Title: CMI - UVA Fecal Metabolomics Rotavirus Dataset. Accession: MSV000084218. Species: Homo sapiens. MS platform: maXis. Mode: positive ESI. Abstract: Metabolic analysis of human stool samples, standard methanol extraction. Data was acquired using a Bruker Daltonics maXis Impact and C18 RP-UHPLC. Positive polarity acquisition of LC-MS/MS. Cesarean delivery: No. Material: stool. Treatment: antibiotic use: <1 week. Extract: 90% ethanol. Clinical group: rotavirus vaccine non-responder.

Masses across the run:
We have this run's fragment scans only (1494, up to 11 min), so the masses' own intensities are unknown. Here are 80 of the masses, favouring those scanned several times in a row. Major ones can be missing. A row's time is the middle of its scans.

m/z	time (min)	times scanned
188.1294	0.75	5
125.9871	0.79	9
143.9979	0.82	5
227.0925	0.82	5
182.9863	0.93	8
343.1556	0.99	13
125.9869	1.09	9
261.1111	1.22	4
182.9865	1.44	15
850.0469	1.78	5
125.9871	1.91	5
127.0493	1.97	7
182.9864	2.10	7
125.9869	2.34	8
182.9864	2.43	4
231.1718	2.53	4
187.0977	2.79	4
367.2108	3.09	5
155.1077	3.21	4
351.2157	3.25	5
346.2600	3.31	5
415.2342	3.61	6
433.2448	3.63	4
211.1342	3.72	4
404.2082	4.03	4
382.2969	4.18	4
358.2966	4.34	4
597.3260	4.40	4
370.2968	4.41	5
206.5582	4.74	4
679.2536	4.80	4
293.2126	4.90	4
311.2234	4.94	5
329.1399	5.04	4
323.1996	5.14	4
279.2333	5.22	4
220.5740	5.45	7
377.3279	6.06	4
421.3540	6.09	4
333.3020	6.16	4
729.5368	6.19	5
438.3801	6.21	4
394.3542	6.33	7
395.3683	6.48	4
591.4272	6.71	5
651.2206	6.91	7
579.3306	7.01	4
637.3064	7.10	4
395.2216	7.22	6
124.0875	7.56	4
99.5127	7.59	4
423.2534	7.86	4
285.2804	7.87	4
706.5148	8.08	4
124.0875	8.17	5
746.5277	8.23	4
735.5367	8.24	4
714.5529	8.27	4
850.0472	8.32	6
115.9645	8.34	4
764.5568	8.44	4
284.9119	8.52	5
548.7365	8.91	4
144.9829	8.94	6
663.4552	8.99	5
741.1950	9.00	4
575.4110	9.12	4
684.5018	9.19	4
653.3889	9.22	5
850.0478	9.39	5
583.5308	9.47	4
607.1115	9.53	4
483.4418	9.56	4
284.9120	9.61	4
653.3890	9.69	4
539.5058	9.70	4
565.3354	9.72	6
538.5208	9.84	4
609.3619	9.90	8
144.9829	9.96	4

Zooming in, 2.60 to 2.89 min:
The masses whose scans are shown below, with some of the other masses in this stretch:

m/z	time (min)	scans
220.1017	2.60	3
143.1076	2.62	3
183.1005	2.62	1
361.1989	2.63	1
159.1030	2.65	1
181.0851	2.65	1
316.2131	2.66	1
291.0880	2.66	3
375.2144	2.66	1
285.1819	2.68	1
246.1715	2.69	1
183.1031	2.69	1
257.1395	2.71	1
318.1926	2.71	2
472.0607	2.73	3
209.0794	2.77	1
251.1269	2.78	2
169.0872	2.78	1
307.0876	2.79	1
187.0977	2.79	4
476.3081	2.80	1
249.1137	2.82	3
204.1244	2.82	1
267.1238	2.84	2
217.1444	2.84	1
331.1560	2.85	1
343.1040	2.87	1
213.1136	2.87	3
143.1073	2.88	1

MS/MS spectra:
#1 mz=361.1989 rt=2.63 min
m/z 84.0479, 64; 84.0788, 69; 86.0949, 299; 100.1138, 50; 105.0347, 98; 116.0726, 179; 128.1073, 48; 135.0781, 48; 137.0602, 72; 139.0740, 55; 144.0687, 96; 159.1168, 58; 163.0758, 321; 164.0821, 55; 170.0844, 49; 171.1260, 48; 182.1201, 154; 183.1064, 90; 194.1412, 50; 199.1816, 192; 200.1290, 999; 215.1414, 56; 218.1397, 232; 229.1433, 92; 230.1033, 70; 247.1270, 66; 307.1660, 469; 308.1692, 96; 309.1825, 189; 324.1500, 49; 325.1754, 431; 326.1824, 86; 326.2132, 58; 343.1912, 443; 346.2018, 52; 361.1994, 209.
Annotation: C16H29N2O7+; most likely C16H28N2O7 as [M+H]+. No structure assigned.
Peak formulas, by exact mass: 105.0347 C7H5O+; 128.1073 C7H14NO+; 137.0602 C8H9O2+; 159.1168 C12H15+; 163.0758 C10H11O2+; 199.1816 C11H23N2O+; 200.1290 C10H18NO3+; 218.1397 C10H20NO4+; 229.1433 C12H21O4+; 230.1033 C10H16NO5+; 307.1660 C16H23N2O4+ (loss of 3 H2O); 325.1754 C16H25N2O5+ (loss of 2 H2O); 361.1994 C16H29N2O7+ (precursor)

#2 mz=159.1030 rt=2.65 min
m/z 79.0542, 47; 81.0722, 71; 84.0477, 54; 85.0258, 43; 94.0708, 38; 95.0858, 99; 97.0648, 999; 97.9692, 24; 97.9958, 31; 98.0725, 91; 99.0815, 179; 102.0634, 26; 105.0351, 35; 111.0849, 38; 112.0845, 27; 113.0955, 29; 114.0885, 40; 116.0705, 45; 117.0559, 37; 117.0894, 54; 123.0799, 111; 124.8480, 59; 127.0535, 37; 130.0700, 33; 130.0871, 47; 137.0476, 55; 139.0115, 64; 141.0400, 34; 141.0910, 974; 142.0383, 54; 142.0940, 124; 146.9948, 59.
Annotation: C8H15O3+; most likely C8H14O3 as [M+H]+. No structure assigned. This scan alone may not settle the call.
Peak formulas, by exact mass: 79.0542 C6H7+; 95.0858 C7H11+ (loss of CH2O2 + H2O); 97.0648 C6H9O+ (loss of C2H6O2); 99.0815 C6H11O+ (loss of C2H4O2); 141.0910 C8H13O2+ (loss of H2O)

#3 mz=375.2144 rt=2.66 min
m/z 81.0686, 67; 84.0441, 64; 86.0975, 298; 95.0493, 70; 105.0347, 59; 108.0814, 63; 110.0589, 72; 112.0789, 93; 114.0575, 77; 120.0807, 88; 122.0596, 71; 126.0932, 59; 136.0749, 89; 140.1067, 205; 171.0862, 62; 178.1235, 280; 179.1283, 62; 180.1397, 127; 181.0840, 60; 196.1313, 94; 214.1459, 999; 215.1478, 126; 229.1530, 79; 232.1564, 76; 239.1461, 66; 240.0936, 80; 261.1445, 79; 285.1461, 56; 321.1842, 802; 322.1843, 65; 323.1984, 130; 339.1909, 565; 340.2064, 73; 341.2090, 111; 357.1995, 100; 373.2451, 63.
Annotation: C17H31N2O7+; most likely C17H30N2O7 as [M+H]+. No structure assigned.
Peak formulas, by exact mass: 84.0441 C4H6NO+; 86.0975 C5H12N+; 95.0493 C6H7O+; 105.0347 C7H5O+; 108.0814 C7H10N+; 120.0807 C8H10N+; 122.0596 C7H8NO+; 140.1067 C8H14NO+; 178.1235 C11H16NO+; 180.1397 C11H18NO+; 214.1459 C11H20NO3+; 232.1564 C11H22NO4+; 261.1445 C11H21N2O5+; 285.1461 C13H21N2O5+ (loss of C4H10O2); 321.1842 C17H25N2O4+ (loss of 3 H2O); 339.1909 C17H27N2O5+ (loss of 2 H2O)

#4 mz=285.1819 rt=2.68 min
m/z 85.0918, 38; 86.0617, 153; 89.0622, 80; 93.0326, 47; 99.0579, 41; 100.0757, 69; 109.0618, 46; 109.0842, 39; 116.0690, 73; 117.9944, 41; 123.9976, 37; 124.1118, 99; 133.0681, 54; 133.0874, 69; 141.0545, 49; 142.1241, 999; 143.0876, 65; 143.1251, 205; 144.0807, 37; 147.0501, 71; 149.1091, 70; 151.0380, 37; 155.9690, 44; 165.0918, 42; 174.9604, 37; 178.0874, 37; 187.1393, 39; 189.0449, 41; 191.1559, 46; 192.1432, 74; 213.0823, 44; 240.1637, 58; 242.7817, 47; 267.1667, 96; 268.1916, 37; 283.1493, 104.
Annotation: Tentative composition C14H25N2O4+.
Peak formulas, by exact mass: 100.0757 C5H10NO+; 109.0618 C2H9N2O3+; 124.1118 C8H14N+; 141.0545 C7H9O3+; 142.1241 C8H16NO+; 165.0918 C10H13O2+; 191.1559 C12H19N2+ (loss of C2H6O4)

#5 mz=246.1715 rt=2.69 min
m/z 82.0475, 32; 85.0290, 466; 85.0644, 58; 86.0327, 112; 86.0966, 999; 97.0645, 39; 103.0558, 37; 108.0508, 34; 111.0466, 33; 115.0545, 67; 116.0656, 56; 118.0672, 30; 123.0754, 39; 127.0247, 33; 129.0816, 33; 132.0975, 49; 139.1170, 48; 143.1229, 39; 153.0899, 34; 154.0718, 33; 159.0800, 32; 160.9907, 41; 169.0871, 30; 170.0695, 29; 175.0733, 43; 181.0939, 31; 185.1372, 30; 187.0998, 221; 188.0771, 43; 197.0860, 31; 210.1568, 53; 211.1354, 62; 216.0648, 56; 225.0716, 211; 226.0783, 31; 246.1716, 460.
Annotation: Tentative composition C12H24NO4+. Class: Carboxylic acids and derivatives.
Peak formulas, by exact mass: 85.0290 C4H5O2+; 85.0644 C5H9O+; 86.0966 C5H12N+; 115.0545 C9H7+; 246.1716 C12H24NO4+ (precursor)

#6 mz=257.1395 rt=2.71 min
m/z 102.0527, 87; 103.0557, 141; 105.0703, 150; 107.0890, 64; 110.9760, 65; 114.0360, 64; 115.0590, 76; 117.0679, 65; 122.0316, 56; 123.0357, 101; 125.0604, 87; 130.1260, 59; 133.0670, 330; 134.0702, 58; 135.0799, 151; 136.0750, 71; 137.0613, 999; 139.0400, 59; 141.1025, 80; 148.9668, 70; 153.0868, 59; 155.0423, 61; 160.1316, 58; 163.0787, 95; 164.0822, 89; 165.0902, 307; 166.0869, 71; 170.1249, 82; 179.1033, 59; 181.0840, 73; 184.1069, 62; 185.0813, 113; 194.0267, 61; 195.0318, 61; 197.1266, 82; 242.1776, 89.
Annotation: [M+H]+ of C13H20O5; best candidate, uncertain: 2-[4-(3-Hydroxypropyl)-2-methoxyphenoxy]-1,3-propanediol, COc1cc(CCCO)ccc1OC(CO)CO. This scan alone may not settle the call.
Peak formulas, by exact mass: 103.0557 C8H7+; 105.0703 C8H9+; 125.0604 C7H9O2+; 137.0613 C8H9O2+; 139.0400 C7H7O3+; 185.0813 C9H13O4+ (loss of C4H8O)
Possible structures for C13H20O5 [M+H]+ (probability): 57% 2-[4-(3-Hydroxypropyl)-2-methoxyphenoxy]-1,3-propanediol, COc1cc(CCCO)ccc1OC(CO)CO; 43% other

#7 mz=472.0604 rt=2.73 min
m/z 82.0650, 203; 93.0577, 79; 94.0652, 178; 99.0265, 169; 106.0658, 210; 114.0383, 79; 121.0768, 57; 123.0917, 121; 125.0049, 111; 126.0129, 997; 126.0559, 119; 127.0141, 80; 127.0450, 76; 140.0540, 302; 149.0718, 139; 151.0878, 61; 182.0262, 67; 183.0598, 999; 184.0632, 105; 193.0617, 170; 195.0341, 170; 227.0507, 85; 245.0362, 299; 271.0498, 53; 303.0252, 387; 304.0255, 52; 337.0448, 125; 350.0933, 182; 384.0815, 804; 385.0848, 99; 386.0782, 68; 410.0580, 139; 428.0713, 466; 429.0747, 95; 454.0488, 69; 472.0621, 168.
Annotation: C16H18N5O8S2+; most likely C16H17N5O8S2 as [M+H]+. No structure assigned.
Peak formulas, by exact mass: 82.0650 C5H8N+; 94.0652 C6H8N+; 99.0265 C5H7S+; 106.0658 C7H8N+; 114.0383 C5H8NS+; 121.0768 C7H9N2+; 123.0917 C7H11N2+; 125.0049 C4H3N3S+•; 126.0129 C4H4N3S+; 126.0559 C6H8NO2+; 140.0540 C7H10NS+; 149.0718 C8H9N2O+; 151.0878 C8H11N2O+; 183.0598 C8H11N2OS+; 193.0617 C9H9N2O3+; 350.0933 C14H16N5O4S+; 384.0815 C14H18N5O4S2+ (loss of C2O4); 386.0782 C13H16N5O7S+ (loss of C3H2OS); 428.0713 C15H18N5O6S2+ (loss of CO2); 454.0488 C16H16N5O7S2+ (loss of H2O); 472.0621 C16H18N5O8S2+ (precursor)
Possible structures for C16H17N5O8S2 [M+H]+ (probability): 11% CC=C1CSC(C(NC(=O)C(=NOCC(=O)O)c2csc(N)n2)C(=O)O)N=C1C(=O)O; 3% CC1OC(=O)C2=C1CSC(C(NC(=O)C(=NOCC(=O)O)c1csc(N)n1)C(=O)O)N2; 86% other

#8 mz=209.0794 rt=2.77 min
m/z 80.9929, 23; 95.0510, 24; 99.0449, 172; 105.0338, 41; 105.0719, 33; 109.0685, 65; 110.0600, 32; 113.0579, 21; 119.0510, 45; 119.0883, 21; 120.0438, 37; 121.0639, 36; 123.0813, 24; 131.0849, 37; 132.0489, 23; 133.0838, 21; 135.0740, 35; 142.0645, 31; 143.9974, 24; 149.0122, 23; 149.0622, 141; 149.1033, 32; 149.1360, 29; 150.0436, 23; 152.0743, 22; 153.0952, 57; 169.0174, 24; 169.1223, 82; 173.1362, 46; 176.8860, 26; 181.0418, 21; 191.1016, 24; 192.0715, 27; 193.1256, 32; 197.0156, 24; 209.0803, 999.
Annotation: Tentative composition C9H14NaO4+.

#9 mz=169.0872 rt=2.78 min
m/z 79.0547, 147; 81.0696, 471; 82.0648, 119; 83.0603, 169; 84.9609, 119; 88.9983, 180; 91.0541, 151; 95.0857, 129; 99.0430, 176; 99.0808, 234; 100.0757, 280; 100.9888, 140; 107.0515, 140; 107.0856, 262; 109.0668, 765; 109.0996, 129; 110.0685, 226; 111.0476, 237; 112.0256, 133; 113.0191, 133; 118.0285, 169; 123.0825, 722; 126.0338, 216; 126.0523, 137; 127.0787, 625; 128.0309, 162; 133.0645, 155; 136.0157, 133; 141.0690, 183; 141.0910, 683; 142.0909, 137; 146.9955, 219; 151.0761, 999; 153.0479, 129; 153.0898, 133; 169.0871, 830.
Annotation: Composition C9H13O3+; not identified further.

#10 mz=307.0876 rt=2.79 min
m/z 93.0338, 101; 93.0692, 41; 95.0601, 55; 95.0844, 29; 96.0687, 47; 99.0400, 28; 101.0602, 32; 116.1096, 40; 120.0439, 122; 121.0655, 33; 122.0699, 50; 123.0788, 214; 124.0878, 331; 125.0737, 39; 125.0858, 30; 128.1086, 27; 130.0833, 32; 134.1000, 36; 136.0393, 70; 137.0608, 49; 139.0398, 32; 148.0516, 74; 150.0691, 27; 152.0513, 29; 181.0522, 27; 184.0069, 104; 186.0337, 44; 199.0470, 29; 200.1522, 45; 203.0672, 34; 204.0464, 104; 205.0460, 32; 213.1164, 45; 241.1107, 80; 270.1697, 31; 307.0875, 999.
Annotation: [M+H]+ of C13H14N4O3S; a weak lead is Cc1cc(C)nc(NS(=O)(=O)c2ccc(NC=O)cc2)n1 or something close to it. Class: Benzene and substituted derivatives.
Peak formulas, by exact mass: 93.0338 C6H5O+; 95.0601 C5H7N2+; 101.0602 C5H9O2+; 121.0655 C8H9O+; 123.0788 C6H9N3+•; 124.0878 C6H10N3+; 136.0393 C7H6NO2+; 137.0608 C8H9O2+; 139.0398 C7H7O3+; 148.0516 C7H6N3O+; 184.0069 C7H6NO3S+; 186.0337 C6H8N3O2S+; 204.0464 C9H8N4S+•; 241.1107 C13H13N4O+ (loss of H2O2S); 307.0875 C13H15N4O3S+ (precursor)
Possible structures for C13H14N4O3S [M+H]+ (probability): 21% Cc1cc(C)nc(NS(=O)(=O)c2ccc(NC=O)cc2)n1; 15% formylsulfamethin, Cc1cc(NS(=O)(=O)c2ccc(NC=O)cc2)nc(C)n1; 4% C=Nc1ccc(S(=O)(=O)Nc2nc(C)cc(C)n2)cc1O (in silico); 60% other

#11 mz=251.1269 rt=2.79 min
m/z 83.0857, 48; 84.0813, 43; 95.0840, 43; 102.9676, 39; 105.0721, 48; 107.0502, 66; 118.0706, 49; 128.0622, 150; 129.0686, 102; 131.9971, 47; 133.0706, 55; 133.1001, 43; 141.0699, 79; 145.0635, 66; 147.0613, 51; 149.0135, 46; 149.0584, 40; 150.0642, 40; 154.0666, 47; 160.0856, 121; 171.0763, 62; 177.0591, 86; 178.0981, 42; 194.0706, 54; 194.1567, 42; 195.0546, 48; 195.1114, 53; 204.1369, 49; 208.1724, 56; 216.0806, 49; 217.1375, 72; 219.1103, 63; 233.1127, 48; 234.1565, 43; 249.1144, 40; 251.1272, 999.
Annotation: By mass alone: 107.0502 C7H7O+, 84.0813 C5H10N+, 83.0857 C6H11+. Often a marker: 84.0813 (lysine or pipecolate immonium); isomers are possible. No confident formula. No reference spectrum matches.

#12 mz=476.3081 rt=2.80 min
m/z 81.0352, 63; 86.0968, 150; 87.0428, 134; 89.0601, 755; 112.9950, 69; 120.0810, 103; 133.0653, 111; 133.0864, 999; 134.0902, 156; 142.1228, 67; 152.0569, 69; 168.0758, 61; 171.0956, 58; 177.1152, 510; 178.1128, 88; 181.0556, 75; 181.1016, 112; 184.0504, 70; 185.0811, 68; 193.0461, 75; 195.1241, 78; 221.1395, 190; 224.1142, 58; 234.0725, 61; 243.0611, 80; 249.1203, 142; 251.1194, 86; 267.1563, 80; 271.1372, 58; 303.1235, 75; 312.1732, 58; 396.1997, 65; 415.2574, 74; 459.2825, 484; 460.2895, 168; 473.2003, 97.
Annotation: Composition C20H46NO11+; not identified further. Class: Organooxygen compounds.
Peak formulas, by exact mass: 89.0601 C4H9O2+; 133.0653 C9H9O+; 133.0864 C6H13O3+; 152.0569 C4H10NO5+; 177.1152 C11H15NO+•; 181.1016 C14H13+; 185.0811 C9H13O4+; 195.1241 C8H19O5+; 221.1395 C10H21O5+; 224.1142 C8H18NO6+; 415.2574 C18H39O10+ (loss of C2H7NO); 459.2825 C20H43O11+ (loss of NH3)

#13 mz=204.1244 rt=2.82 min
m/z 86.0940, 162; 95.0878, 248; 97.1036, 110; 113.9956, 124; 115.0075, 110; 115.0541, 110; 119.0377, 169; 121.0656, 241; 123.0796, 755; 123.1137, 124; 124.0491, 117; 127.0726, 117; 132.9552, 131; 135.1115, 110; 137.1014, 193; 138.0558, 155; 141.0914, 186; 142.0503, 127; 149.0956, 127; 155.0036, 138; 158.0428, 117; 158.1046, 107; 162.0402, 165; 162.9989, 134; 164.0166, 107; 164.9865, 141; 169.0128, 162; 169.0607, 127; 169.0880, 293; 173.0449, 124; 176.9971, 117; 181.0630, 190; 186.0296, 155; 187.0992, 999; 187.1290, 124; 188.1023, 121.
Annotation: Tentative composition C9H18NO4+. Much of the strong signal is not assigned to this ion.

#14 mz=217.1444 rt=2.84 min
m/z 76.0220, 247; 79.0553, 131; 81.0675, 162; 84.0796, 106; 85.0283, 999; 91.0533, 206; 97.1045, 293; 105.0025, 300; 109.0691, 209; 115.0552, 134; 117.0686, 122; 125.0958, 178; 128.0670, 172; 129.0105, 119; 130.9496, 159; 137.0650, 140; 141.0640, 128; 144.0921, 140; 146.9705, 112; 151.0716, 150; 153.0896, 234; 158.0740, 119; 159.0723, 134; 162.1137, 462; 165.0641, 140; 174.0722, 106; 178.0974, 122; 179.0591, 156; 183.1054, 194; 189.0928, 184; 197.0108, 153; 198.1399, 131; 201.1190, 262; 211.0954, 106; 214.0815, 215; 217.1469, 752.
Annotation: By mass alone: 162.1137 C7H16NO3+, 85.0283 C4H5O2+. No confident formula. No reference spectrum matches.

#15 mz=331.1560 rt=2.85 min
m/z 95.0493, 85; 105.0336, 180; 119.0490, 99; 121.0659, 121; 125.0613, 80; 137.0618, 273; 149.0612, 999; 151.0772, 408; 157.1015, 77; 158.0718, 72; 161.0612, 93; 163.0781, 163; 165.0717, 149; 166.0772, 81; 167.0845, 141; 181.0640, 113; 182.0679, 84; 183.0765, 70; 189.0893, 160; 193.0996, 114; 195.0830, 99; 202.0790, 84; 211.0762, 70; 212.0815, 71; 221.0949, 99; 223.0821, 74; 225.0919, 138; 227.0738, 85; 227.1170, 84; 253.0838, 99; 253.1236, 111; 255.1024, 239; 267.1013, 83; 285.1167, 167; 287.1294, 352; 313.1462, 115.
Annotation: Losses from the precursor: H2O to 313.1462. By mass alone: 157.1015 C12H13+, 121.0659 C8H9O+. No confident formula. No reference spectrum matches.

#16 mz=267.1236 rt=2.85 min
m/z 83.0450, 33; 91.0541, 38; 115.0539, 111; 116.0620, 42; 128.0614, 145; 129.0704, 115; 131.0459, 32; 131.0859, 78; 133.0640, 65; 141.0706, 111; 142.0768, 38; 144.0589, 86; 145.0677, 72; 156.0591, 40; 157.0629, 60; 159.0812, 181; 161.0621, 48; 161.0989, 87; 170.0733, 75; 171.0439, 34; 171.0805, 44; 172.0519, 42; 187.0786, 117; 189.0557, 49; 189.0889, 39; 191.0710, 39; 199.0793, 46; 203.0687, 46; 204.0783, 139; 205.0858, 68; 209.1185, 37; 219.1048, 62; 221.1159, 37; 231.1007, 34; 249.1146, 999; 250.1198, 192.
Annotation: C14H19O5+; most likely C14H18O5 as [M+H]+. No structure assigned.
Peak formulas, by exact mass: 115.0539 C9H7+; 129.0704 C10H9+; 131.0859 C10H11+; 141.0706 C11H9+; 159.0812 C11H11O+; 171.0805 C12H11O+; 189.0557 C11H9O3+; 204.0783 C12H12O3+•; 205.0858 C12H13O3+ (loss of C2H6O2); 249.1146 C14H17O4+ (loss of H2O)

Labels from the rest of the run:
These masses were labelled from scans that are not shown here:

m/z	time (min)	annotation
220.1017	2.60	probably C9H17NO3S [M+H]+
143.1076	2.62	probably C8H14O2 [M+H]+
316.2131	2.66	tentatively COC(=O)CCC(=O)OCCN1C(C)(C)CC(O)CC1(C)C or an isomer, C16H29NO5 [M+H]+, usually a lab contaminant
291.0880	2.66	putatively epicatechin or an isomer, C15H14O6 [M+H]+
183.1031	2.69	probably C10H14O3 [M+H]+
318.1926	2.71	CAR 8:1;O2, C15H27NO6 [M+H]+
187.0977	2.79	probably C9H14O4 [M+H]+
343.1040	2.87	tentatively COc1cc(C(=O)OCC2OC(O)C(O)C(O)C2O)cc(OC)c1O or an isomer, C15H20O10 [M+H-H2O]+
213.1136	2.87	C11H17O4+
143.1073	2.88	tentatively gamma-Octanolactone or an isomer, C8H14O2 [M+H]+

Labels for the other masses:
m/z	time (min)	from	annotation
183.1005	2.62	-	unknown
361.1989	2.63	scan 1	probably C16H28N2O7 [M+H]+
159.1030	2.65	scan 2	probably C8H14O3 [M+H]+
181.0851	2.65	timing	probably [M+Na]+ of the molecule that gives 159.1030 (C8H14O3)
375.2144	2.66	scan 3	probably C17H30N2O7 [M+H]+
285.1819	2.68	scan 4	tentatively C14H25N2O4+
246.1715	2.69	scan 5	tentatively C12H24NO4+
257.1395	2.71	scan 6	tentatively 2-[4-(3-Hydroxypropyl)-2-methoxyphenoxy]-1,3-propanediol, C13H20O5 [M+H]+
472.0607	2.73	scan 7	probably C16H17N5O8S2 [M+H]+
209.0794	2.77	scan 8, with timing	probably [M+Na]+ of the molecule that gives 187.0977 (C9H14O4)
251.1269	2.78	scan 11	unknown
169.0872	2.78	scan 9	probably C9H13O3+
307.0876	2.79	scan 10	tentatively Cc1cc(C)nc(NS(=O)(=O)c2ccc(NC=O)cc2)n1 or an isomer, C13H14N4O3S [M+H]+
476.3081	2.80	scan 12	C20H46NO11+
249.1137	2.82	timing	probably [M+H-H2O]+ of the molecule that gives 267.1238 (C14H18O5)
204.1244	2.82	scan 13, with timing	probably [M+NH4]+ of the molecule that gives 187.0977 (C9H14O4)
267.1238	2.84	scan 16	probably C14H18O5 [M+H]+
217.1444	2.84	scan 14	unknown
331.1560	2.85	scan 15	unknown

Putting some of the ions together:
- At 2.65 min, 2 masses probably come from one molecule, C8H14O3: 159.1030 [M+H]+ and 181.0851 [M+Na]+.
- At 2.79 min, 3 masses probably come from one molecule, C9H14O4: 187.0977 [M+H]+, 209.0794 [M+Na]+ and 204.1244 [M+NH4]+.
- At 2.84 min, 2 masses probably come from one molecule, C14H18O5: 267.1238 [M+H]+ and 249.1137 [M+H-H2O]+.